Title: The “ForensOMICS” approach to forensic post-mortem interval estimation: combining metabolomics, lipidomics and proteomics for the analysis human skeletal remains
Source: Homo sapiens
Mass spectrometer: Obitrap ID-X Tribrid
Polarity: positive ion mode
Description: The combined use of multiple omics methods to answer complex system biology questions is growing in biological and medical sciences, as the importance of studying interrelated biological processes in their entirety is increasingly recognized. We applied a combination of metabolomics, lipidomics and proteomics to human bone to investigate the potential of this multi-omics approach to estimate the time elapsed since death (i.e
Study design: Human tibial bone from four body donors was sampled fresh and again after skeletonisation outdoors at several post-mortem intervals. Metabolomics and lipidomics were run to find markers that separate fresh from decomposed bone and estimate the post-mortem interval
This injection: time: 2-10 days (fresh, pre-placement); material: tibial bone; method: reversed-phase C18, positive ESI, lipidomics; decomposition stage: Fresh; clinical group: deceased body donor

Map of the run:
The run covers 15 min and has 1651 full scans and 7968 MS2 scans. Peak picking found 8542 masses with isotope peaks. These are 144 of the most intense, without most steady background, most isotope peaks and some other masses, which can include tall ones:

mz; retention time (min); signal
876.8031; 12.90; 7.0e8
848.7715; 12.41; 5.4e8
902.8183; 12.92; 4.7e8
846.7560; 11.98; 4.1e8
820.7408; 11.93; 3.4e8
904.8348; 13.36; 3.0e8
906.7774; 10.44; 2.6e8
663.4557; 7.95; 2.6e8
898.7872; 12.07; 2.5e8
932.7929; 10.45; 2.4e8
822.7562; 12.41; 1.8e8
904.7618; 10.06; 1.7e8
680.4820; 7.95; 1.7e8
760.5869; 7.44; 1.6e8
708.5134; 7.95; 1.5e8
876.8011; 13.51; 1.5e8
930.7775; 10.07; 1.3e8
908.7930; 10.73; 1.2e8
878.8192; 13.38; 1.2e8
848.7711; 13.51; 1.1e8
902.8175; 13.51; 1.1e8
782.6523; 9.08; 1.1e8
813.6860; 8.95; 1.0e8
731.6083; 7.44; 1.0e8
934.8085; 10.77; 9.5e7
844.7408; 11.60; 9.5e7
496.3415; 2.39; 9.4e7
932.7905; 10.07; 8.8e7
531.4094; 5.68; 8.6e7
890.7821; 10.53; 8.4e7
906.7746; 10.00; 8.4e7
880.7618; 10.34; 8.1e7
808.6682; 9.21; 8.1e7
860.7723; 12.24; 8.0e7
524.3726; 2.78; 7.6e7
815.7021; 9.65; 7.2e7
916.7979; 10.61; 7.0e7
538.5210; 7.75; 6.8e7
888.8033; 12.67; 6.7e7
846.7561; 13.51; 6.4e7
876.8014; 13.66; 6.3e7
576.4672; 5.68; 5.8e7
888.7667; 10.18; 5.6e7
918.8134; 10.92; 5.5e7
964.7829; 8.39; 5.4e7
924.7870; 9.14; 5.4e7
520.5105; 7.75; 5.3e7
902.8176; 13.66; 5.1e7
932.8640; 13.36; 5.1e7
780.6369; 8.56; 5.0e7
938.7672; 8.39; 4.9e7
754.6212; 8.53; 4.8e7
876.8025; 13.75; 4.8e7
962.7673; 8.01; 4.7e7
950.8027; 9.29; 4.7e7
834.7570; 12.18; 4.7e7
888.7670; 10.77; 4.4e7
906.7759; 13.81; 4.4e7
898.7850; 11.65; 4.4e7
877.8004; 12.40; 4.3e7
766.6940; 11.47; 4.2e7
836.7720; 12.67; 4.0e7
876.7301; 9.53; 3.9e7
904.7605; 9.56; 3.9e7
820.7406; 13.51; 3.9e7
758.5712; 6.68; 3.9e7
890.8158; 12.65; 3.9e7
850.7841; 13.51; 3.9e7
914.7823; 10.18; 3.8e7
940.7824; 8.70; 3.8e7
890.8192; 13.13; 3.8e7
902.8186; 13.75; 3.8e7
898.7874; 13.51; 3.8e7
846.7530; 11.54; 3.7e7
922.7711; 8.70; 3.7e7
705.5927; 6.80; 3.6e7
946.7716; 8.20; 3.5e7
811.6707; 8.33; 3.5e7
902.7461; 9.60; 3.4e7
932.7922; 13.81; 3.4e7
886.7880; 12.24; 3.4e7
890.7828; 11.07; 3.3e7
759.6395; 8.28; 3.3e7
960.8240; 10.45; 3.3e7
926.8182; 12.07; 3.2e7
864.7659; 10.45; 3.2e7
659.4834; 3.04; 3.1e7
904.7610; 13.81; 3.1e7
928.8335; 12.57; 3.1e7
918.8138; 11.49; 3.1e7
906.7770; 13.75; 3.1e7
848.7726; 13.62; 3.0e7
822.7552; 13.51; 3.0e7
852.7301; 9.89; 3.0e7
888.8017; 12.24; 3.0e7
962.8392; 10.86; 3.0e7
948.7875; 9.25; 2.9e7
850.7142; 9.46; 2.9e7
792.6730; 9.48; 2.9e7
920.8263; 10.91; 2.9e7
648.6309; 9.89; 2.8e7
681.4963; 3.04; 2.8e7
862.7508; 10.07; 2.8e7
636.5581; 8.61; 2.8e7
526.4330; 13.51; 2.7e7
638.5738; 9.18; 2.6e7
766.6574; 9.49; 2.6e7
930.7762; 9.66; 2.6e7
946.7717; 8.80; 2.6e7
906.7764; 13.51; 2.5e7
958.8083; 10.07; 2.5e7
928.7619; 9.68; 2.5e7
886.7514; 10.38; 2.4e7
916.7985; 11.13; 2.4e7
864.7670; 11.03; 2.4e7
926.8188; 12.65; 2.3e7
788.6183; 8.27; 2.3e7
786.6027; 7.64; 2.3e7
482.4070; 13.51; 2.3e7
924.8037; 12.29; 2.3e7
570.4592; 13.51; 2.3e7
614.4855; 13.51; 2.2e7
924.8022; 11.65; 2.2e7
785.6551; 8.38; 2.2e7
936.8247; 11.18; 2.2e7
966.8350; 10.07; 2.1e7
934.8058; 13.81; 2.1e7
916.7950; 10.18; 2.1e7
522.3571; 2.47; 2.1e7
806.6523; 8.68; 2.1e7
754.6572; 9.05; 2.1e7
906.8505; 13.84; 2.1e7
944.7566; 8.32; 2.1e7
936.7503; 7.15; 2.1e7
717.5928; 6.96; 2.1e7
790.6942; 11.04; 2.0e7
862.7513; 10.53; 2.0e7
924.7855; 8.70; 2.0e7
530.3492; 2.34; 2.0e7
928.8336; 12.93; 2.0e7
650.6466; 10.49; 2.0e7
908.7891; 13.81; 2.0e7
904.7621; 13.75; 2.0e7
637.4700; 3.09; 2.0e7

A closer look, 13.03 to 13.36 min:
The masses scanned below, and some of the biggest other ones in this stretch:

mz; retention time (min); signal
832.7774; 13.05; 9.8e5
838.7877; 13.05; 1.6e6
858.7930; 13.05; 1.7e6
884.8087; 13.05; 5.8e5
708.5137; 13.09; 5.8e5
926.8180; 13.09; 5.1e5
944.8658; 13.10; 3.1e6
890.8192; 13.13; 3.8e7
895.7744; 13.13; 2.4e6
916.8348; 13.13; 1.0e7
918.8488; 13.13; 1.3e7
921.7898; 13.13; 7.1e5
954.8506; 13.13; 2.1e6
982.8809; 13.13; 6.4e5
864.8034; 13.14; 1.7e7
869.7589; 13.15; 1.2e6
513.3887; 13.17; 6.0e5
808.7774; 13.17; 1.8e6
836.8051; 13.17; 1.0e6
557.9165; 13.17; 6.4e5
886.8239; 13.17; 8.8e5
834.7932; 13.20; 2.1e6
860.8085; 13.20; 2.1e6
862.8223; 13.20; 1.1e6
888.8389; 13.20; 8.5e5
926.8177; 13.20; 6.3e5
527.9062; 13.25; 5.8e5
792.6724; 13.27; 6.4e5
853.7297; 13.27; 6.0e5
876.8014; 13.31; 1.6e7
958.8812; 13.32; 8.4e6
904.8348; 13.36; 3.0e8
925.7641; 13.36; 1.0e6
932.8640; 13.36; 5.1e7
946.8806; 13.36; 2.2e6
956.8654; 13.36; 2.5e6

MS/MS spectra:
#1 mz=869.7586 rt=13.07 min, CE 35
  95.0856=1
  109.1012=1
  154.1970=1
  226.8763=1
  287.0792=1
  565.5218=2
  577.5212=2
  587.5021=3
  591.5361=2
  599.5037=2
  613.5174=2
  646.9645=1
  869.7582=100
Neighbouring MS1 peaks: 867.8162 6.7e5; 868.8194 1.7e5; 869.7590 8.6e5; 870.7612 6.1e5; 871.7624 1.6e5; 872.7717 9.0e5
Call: Ion C54H102NaO6+, likely [M+Na]+ of C54H102O6; structure open. Confidence 0.97. Likely class: Glycerolipids.
Peak formulas, by exact mass: 95.0856: C7H11+ | 109.1012: C8H13+ | 565.5218: C36H69O4+ | 577.5212: C37H69O4+ | 591.5361: C38H71O4+ | 599.5037: C37H68NaO4+ | 613.5174: C38H70NaO4+ | 869.7582: precursor

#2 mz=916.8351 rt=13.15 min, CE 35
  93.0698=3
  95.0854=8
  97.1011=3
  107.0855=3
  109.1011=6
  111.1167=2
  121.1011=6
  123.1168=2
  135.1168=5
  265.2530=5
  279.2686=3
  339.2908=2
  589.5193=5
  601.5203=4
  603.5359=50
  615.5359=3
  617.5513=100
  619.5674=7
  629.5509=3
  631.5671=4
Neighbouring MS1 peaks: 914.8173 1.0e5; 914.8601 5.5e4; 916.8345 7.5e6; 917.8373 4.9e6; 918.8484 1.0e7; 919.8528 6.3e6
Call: Lipid: TG 55:3 (C58H106O6, [M+NH4]+).
Peak formulas, by exact mass: 95.0854: C7H11+ | 109.1011: C8H13+ | 265.2530: C18H33O+ | 589.5193: C38H69O4+ | 601.5203: C39H69O4+ | 603.5359: C39H71O4+ | 617.5513: C40H73O4+ | 619.5674: C40H75O4+

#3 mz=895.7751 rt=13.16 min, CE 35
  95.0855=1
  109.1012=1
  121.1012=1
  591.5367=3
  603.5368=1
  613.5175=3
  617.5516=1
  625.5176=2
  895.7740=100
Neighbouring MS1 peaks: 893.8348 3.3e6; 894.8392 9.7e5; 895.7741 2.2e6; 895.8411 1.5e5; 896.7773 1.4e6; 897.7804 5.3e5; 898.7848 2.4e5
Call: Ion C56H104NaO6+, likely [M+Na]+ of C56H104O6; structure open. Confidence 0.99.
Peak formulas, by exact mass: 95.0855: C7H11+ | 109.1012: C8H13+ | 591.5367: C38H71O4+ | 603.5368: C39H71O4+ | 617.5516: C40H73O4+ | 625.5176: C39H70NaO4+ | 895.7740: precursor

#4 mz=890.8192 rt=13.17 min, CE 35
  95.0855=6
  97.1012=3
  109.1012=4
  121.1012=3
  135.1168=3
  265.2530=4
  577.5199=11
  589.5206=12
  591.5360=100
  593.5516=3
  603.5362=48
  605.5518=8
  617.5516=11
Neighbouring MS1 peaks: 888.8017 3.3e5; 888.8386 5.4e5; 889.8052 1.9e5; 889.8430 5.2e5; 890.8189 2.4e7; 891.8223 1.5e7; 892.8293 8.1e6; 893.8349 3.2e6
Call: Elutes with scan 3, and the two masses fit one molecule, C56H104O6, as [M+Na]+ there and [M+NH4]+ here. triacylglycerol; TG 53:2; C56H104O6; [M+NH4]+. Only the total of carbons and double bonds is known.
Peak formulas, by exact mass: 95.0855: C7H11+ | 265.2530: C18H33O+ | 577.5199: C37H69O4+ | 589.5206: C38H69O4+ | 591.5360: C38H71O4+ | 603.5362: C39H71O4+ | 605.5518: C39H73O4+ | 617.5516: C40H73O4+

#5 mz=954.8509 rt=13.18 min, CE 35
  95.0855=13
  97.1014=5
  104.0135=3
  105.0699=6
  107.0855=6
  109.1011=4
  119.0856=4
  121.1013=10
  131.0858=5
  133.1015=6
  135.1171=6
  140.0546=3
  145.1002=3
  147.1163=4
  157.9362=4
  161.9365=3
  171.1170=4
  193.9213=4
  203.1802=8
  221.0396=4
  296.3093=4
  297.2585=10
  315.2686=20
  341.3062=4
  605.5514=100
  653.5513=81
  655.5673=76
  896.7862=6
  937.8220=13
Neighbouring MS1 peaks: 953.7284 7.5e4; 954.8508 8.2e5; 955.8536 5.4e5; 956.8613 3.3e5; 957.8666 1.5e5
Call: [M+NH4]+ of TG 58:5, C61H108O6 (rule-based lipid annotation).
Peak formulas, by exact mass: 95.0855: C7H11+ | 97.1014: C7H13+ | 105.0699: C8H9+ | 107.0855: C8H11+ | 109.1011: C8H13+ | 131.0858: C10H11+ | 133.1015: C10H13+ | 147.1163: C11H15+ | 171.1170: C13H15+ | 203.1802: C15H23+ | 297.2585: C22H33+ | 315.2686: C22H35O+ | 341.3062: C21H41O3+ | 605.5514: C39H73O4+ | 653.5513: C43H73O4+ | 655.5673: C43H75O4+ | 937.8220: C61H109O6+ (loss of NH3)

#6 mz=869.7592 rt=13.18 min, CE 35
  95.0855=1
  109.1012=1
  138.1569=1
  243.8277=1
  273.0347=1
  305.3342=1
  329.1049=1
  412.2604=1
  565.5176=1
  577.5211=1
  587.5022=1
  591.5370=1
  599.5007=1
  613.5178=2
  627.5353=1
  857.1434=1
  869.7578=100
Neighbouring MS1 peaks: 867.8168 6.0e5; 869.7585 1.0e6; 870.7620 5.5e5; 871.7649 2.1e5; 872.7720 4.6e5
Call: Ion C54H102NaO6+, likely [M+Na]+ of C54H102O6; structure open. Confidence 0.92. Likely class: Glycerolipids.
Peak formulas, by exact mass: 95.0855: C7H11+ | 109.1012: C8H13+ | 577.5211: C37H69O4+ | 591.5370: C38H71O4+ | 599.5007: C37H68NaO4+ | 613.5178: C38H70NaO4+ | 627.5353: C39H72NaO4+ | 869.7578: precursor

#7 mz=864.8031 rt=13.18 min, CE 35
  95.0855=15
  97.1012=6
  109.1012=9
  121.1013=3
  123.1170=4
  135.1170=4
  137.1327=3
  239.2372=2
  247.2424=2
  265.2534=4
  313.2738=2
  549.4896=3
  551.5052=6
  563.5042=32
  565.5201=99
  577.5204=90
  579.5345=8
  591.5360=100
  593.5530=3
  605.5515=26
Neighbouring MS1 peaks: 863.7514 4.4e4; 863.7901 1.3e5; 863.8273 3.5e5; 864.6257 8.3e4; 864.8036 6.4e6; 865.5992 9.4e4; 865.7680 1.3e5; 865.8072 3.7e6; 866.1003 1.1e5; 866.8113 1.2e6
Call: Appears at about the same time as scan 1, and the two masses fit one molecule, C54H102O6, as [M+Na]+ there and [M+NH4]+ here. Lipid: TG 51:1 (C54H102O6, [M+NH4]+). Only the total of carbons and double bonds is known.
Peak formulas, by exact mass: 95.0855: C7H11+ | 97.1012: C7H13+ | 109.1012: C8H13+ | 123.1170: C9H15+ | 265.2534: C18H33O+ | 551.5052: C35H67O4+ | 563.5042: C36H67O4+ | 565.5201: C36H69O4+ | 577.5204: C37H69O4+ | 579.5345: C37H71O4+ | 591.5360: C38H71O4+ | 605.5515: C39H73O4+

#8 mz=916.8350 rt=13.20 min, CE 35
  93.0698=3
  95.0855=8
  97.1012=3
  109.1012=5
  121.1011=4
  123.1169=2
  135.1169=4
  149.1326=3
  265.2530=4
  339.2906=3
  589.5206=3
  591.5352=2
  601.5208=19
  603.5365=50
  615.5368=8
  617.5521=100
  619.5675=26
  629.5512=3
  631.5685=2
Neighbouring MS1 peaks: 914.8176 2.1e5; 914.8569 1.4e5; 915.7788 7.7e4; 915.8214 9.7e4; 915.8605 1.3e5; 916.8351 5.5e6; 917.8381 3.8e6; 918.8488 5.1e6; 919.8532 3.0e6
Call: Lipid: TG 55:3 (C58H106O6, [M+NH4]+).
Peak formulas, by exact mass: 95.0855: C7H11+ | 109.1012: C8H13+ | 601.5208: C39H69O4+ | 603.5365: C39H71O4+ | 615.5368: C40H71O4+ | 617.5521: C40H73O4+ | 619.5675: C40H75O4+

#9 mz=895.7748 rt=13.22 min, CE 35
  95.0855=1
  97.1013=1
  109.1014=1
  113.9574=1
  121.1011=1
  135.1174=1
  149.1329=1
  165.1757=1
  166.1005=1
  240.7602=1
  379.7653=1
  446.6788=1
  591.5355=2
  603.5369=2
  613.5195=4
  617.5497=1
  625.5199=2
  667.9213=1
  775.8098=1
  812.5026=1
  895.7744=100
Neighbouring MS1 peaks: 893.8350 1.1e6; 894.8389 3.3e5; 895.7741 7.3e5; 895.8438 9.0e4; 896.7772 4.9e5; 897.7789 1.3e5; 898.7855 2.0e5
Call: Comes out with scan 4, and together they fit one molecule, C56H104O6, as [M+NH4]+ there and [M+Na]+ here. The ion is then C56H104NaO6+.
Peak formulas, by exact mass: 95.0855: C7H11+ | 97.1013: C7H13+ | 109.1014: C8H13+ | 149.1329: C11H17+ | 591.5355: C38H71O4+ | 603.5369: C39H71O4+ | 895.7744: precursor

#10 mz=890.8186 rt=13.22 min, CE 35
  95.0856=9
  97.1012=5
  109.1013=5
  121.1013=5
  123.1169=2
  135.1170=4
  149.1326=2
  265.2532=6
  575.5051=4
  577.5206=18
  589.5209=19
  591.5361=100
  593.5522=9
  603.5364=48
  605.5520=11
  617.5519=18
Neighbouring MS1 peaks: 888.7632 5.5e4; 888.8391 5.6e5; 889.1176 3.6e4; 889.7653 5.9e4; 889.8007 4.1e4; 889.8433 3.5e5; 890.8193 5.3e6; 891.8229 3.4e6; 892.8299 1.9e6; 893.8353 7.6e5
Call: Appears at about the same time as scan 3, and together they fit one molecule, C56H104O6, as [M+Na]+ there and [M+NH4]+ here. triacylglycerol; TG 53:2; C56H104O6; [M+NH4]+. Sum composition; the individual chains are not resolved.
Peak formulas, by exact mass: 95.0856: C7H11+ | 97.1012: C7H13+ | 109.1013: C8H13+ | 265.2532: C18H33O+ | 577.5206: C37H69O4+ | 589.5209: C38H69O4+ | 591.5361: C38H71O4+ | 593.5522: C38H73O4+ | 603.5364: C39H71O4+ | 605.5520: C39H73O4+ | 617.5519: C40H73O4+

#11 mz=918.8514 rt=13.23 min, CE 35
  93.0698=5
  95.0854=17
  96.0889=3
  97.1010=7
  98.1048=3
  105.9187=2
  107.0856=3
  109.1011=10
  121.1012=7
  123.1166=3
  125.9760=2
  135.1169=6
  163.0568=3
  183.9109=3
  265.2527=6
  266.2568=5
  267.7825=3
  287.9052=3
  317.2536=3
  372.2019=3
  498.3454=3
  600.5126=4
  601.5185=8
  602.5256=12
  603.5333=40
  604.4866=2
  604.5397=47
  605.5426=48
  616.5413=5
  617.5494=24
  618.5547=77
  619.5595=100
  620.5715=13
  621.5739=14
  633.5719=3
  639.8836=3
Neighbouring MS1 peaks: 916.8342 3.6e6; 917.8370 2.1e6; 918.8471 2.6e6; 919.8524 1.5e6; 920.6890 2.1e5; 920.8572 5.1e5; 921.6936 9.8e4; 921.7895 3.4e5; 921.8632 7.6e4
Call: Composition C58H112NO6+; not identified further.

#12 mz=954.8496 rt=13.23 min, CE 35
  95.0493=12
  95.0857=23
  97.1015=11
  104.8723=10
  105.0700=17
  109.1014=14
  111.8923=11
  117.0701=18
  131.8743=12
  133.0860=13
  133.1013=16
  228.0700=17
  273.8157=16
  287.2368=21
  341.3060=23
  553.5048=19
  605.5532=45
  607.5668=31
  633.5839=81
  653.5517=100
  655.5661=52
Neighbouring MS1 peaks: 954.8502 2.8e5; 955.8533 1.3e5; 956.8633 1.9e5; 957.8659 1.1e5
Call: Composition C61H112NO6+; not identified further. Confidence 1.00.
Peak formulas, by exact mass: 95.0493: C6H7O+ | 95.0857: C7H11+ | 97.1015: C7H13+ | 105.0700: C8H9+ | 109.1014: C8H13+ | 117.0701: C9H9+ | 133.1013: C10H13+ | 287.2368: C20H31O+ | 341.3060: C21H41O3+ | 607.5668: C39H75O4+ | 633.5839: C41H77O4+ | 653.5517: C43H73O4+ | 655.5661: C43H75O4+

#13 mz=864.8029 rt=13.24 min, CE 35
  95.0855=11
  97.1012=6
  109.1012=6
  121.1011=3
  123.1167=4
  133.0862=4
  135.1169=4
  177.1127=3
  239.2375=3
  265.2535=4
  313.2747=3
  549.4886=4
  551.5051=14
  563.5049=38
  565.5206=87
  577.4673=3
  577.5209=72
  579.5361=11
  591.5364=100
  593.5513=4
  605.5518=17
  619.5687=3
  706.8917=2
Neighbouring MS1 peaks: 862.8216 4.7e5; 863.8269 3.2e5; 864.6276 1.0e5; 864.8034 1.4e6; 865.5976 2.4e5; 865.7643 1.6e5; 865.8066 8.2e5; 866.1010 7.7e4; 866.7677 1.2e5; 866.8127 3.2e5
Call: Elutes with scan 1, and together they fit one molecule, C54H102O6, as [M+Na]+ there and [M+NH4]+ here. Lipid: TG 51:1 (C54H102O6, [M+NH4]+).
Peak formulas, by exact mass: 95.0855: C7H11+ | 97.1012: C7H13+ | 109.1012: C8H13+ | 549.4886: C35H65O4+ | 551.5051: C35H67O4+ | 563.5049: C36H67O4+ | 565.5206: C36H69O4+ | 577.5209: C37H69O4+ | 579.5361: C37H71O4+ | 591.5364: C38H71O4+ | 593.5513: C38H73O4+ | 605.5518: C39H73O4+

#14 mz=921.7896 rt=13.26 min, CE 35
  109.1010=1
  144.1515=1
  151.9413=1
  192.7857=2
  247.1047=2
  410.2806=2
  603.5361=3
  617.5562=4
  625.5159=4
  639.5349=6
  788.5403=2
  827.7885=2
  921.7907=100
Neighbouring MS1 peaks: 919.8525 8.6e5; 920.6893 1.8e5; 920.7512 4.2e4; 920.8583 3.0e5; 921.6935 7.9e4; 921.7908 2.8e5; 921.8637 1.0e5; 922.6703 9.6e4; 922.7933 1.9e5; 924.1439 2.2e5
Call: Comes out with scan 2, and the two masses fit one molecule, C58H106O6, as [M+NH4]+ there and [M+Na]+ here. So this ion is probably C58H106NaO6+.
Peak formulas, by exact mass: 109.1010: C8H13+ | 603.5361: C39H71O4+ | 625.5159: C39H70NaO4+ | 827.7885: C55H103O4+ (loss of C3H3NaO2) | 921.7907: precursor

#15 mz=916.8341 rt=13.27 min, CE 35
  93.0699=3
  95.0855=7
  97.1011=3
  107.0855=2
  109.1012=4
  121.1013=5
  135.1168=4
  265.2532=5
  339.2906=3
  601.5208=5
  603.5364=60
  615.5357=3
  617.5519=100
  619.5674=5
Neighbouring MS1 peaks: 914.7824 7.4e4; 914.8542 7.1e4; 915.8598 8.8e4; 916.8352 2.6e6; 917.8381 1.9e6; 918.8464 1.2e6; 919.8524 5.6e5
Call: triacylglycerol; TG 55:3; C58H106O6; [M+NH4]+. Only the total of carbons and double bonds is known.
Peak formulas, by exact mass: 95.0855: C7H11+ | 109.1012: C8H13+ | 265.2532: C18H33O+ | 601.5208: C39H69O4+ | 603.5364: C39H71O4+ | 617.5519: C40H73O4+ | 619.5674: C40H75O4+

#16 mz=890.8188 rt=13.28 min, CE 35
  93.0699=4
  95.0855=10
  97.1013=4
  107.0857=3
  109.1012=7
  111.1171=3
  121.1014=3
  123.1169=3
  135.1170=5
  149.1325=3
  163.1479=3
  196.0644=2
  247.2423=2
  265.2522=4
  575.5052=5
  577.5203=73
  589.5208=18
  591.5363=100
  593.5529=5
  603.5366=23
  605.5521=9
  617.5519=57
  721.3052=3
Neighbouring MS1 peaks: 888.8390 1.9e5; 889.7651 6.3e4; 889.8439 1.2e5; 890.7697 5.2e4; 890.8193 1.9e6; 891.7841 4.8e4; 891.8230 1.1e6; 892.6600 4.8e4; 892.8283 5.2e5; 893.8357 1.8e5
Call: Appears at about the same time as scan 3, and together they fit one molecule, C56H104O6, as [M+Na]+ there and [M+NH4]+ here. Lipid: TG 53:2 (C56H104O6, [M+NH4]+).
Peak formulas, by exact mass: 95.0855: C7H11+ | 97.1013: C7H13+ | 109.1012: C8H13+ | 265.2522: C18H33O+ | 575.5052: C37H67O4+ | 577.5203: C37H69O4+ | 589.5208: C38H69O4+ | 591.5363: C38H71O4+ | 593.5529: C38H73O4+ | 603.5366: C39H71O4+ | 605.5521: C39H73O4+ | 617.5519: C40H73O4+

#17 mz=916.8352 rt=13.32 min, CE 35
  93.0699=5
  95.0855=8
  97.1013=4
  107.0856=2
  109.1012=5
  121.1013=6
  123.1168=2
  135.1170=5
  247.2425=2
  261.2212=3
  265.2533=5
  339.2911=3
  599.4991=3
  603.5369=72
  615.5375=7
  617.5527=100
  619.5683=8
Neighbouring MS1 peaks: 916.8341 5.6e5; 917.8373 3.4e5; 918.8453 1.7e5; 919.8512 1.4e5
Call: Lipid: TG 55:3 (C58H106O6, [M+NH4]+).
Peak formulas, by exact mass: 93.0699: C7H9+ | 95.0855: C7H11+ | 109.1012: C8H13+ | 265.2533: C18H33O+ | 603.5369: C39H71O4+ | 615.5375: C40H71O4+ | 617.5527: C40H73O4+ | 619.5683: C40H75O4+

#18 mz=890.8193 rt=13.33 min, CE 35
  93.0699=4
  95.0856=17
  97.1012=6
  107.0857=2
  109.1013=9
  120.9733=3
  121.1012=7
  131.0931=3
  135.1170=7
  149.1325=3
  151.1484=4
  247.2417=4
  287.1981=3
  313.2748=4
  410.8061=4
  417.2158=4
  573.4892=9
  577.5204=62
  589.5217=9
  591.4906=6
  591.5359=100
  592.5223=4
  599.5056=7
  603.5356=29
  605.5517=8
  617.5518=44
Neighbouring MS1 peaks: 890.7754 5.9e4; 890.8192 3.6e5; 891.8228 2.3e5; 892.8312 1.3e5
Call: Appears at about the same time as scan 3, and together they fit one molecule, C56H104O6, as [M+Na]+ there and [M+NH4]+ here. triacylglycerol; TG 53:2; C56H104O6; [M+NH4]+.
Peak formulas, by exact mass: 95.0856: C7H11+ | 97.1012: C7H13+ | 109.1013: C8H13+ | 247.2417: C18H31+ | 313.2748: C19H37O3+ | 577.5204: C37H69O4+ | 589.5217: C38H69O4+ | 591.5359: C38H71O4+ | 603.5356: C39H71O4+ | 605.5517: C39H73O4+ | 617.5518: C40H73O4+

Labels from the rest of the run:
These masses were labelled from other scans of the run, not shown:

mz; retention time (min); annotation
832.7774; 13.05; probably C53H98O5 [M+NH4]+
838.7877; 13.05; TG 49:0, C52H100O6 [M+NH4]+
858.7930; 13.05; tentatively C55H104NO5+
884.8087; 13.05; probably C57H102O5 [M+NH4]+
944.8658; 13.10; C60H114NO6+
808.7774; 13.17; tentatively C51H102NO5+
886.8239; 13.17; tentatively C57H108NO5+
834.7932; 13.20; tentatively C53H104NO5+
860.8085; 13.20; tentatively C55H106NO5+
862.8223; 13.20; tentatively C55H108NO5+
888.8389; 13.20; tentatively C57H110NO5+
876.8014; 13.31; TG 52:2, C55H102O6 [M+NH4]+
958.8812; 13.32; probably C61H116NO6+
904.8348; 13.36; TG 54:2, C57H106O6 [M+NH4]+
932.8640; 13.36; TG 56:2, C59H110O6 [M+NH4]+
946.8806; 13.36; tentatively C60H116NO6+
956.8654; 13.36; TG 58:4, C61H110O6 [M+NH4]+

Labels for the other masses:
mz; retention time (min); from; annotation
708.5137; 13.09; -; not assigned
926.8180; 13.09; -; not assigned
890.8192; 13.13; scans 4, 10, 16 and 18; TG 53:2, C56H104O6 [M+NH4]+
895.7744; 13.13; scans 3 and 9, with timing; probably [M+Na]+ of the molecule that gives 890.8192 (TG 53:2)
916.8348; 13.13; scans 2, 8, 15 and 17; TG 55:3, C58H106O6 [M+NH4]+
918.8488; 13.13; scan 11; probably C58H112NO6+
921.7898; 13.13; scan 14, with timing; probably [M+Na]+ of the molecule that gives 916.8348 (TG 55:3)
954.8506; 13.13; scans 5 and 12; TG 58:5, C61H108O6 [M+NH4]+
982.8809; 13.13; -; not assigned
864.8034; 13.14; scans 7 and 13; TG 51:1, C54H102O6 [M+NH4]+
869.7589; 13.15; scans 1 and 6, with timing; probably [M+Na]+ of the molecule that gives 864.8034 (TG 51:1)
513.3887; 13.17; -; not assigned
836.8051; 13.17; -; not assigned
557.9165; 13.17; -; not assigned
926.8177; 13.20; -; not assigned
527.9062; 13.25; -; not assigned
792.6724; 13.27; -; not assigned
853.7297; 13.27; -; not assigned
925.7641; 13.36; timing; probably [M+K]+ of the molecule that gives 904.8348 (TG 54:2)

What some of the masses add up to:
- At 13.13 min, 2 masses probably come from one molecule, TG 53:2 (C56H104O6): 890.8192 [M+NH4]+ and 895.7744 [M+Na]+.
- At 13.13 min, 2 masses probably come from one molecule, TG 55:3 (C58H106O6): 916.8348 [M+NH4]+ and 921.7898 [M+Na]+.
- At 13.14 min, 2 masses probably come from one molecule, TG 51:1 (C54H102O6): 864.8034 [M+NH4]+ and 869.7589 [M+Na]+.
- At 13.36 min, 2 masses probably come from one molecule, TG 54:2 (C57H106O6): 904.8348 [M+NH4]+ and 925.7641 [M+K]+.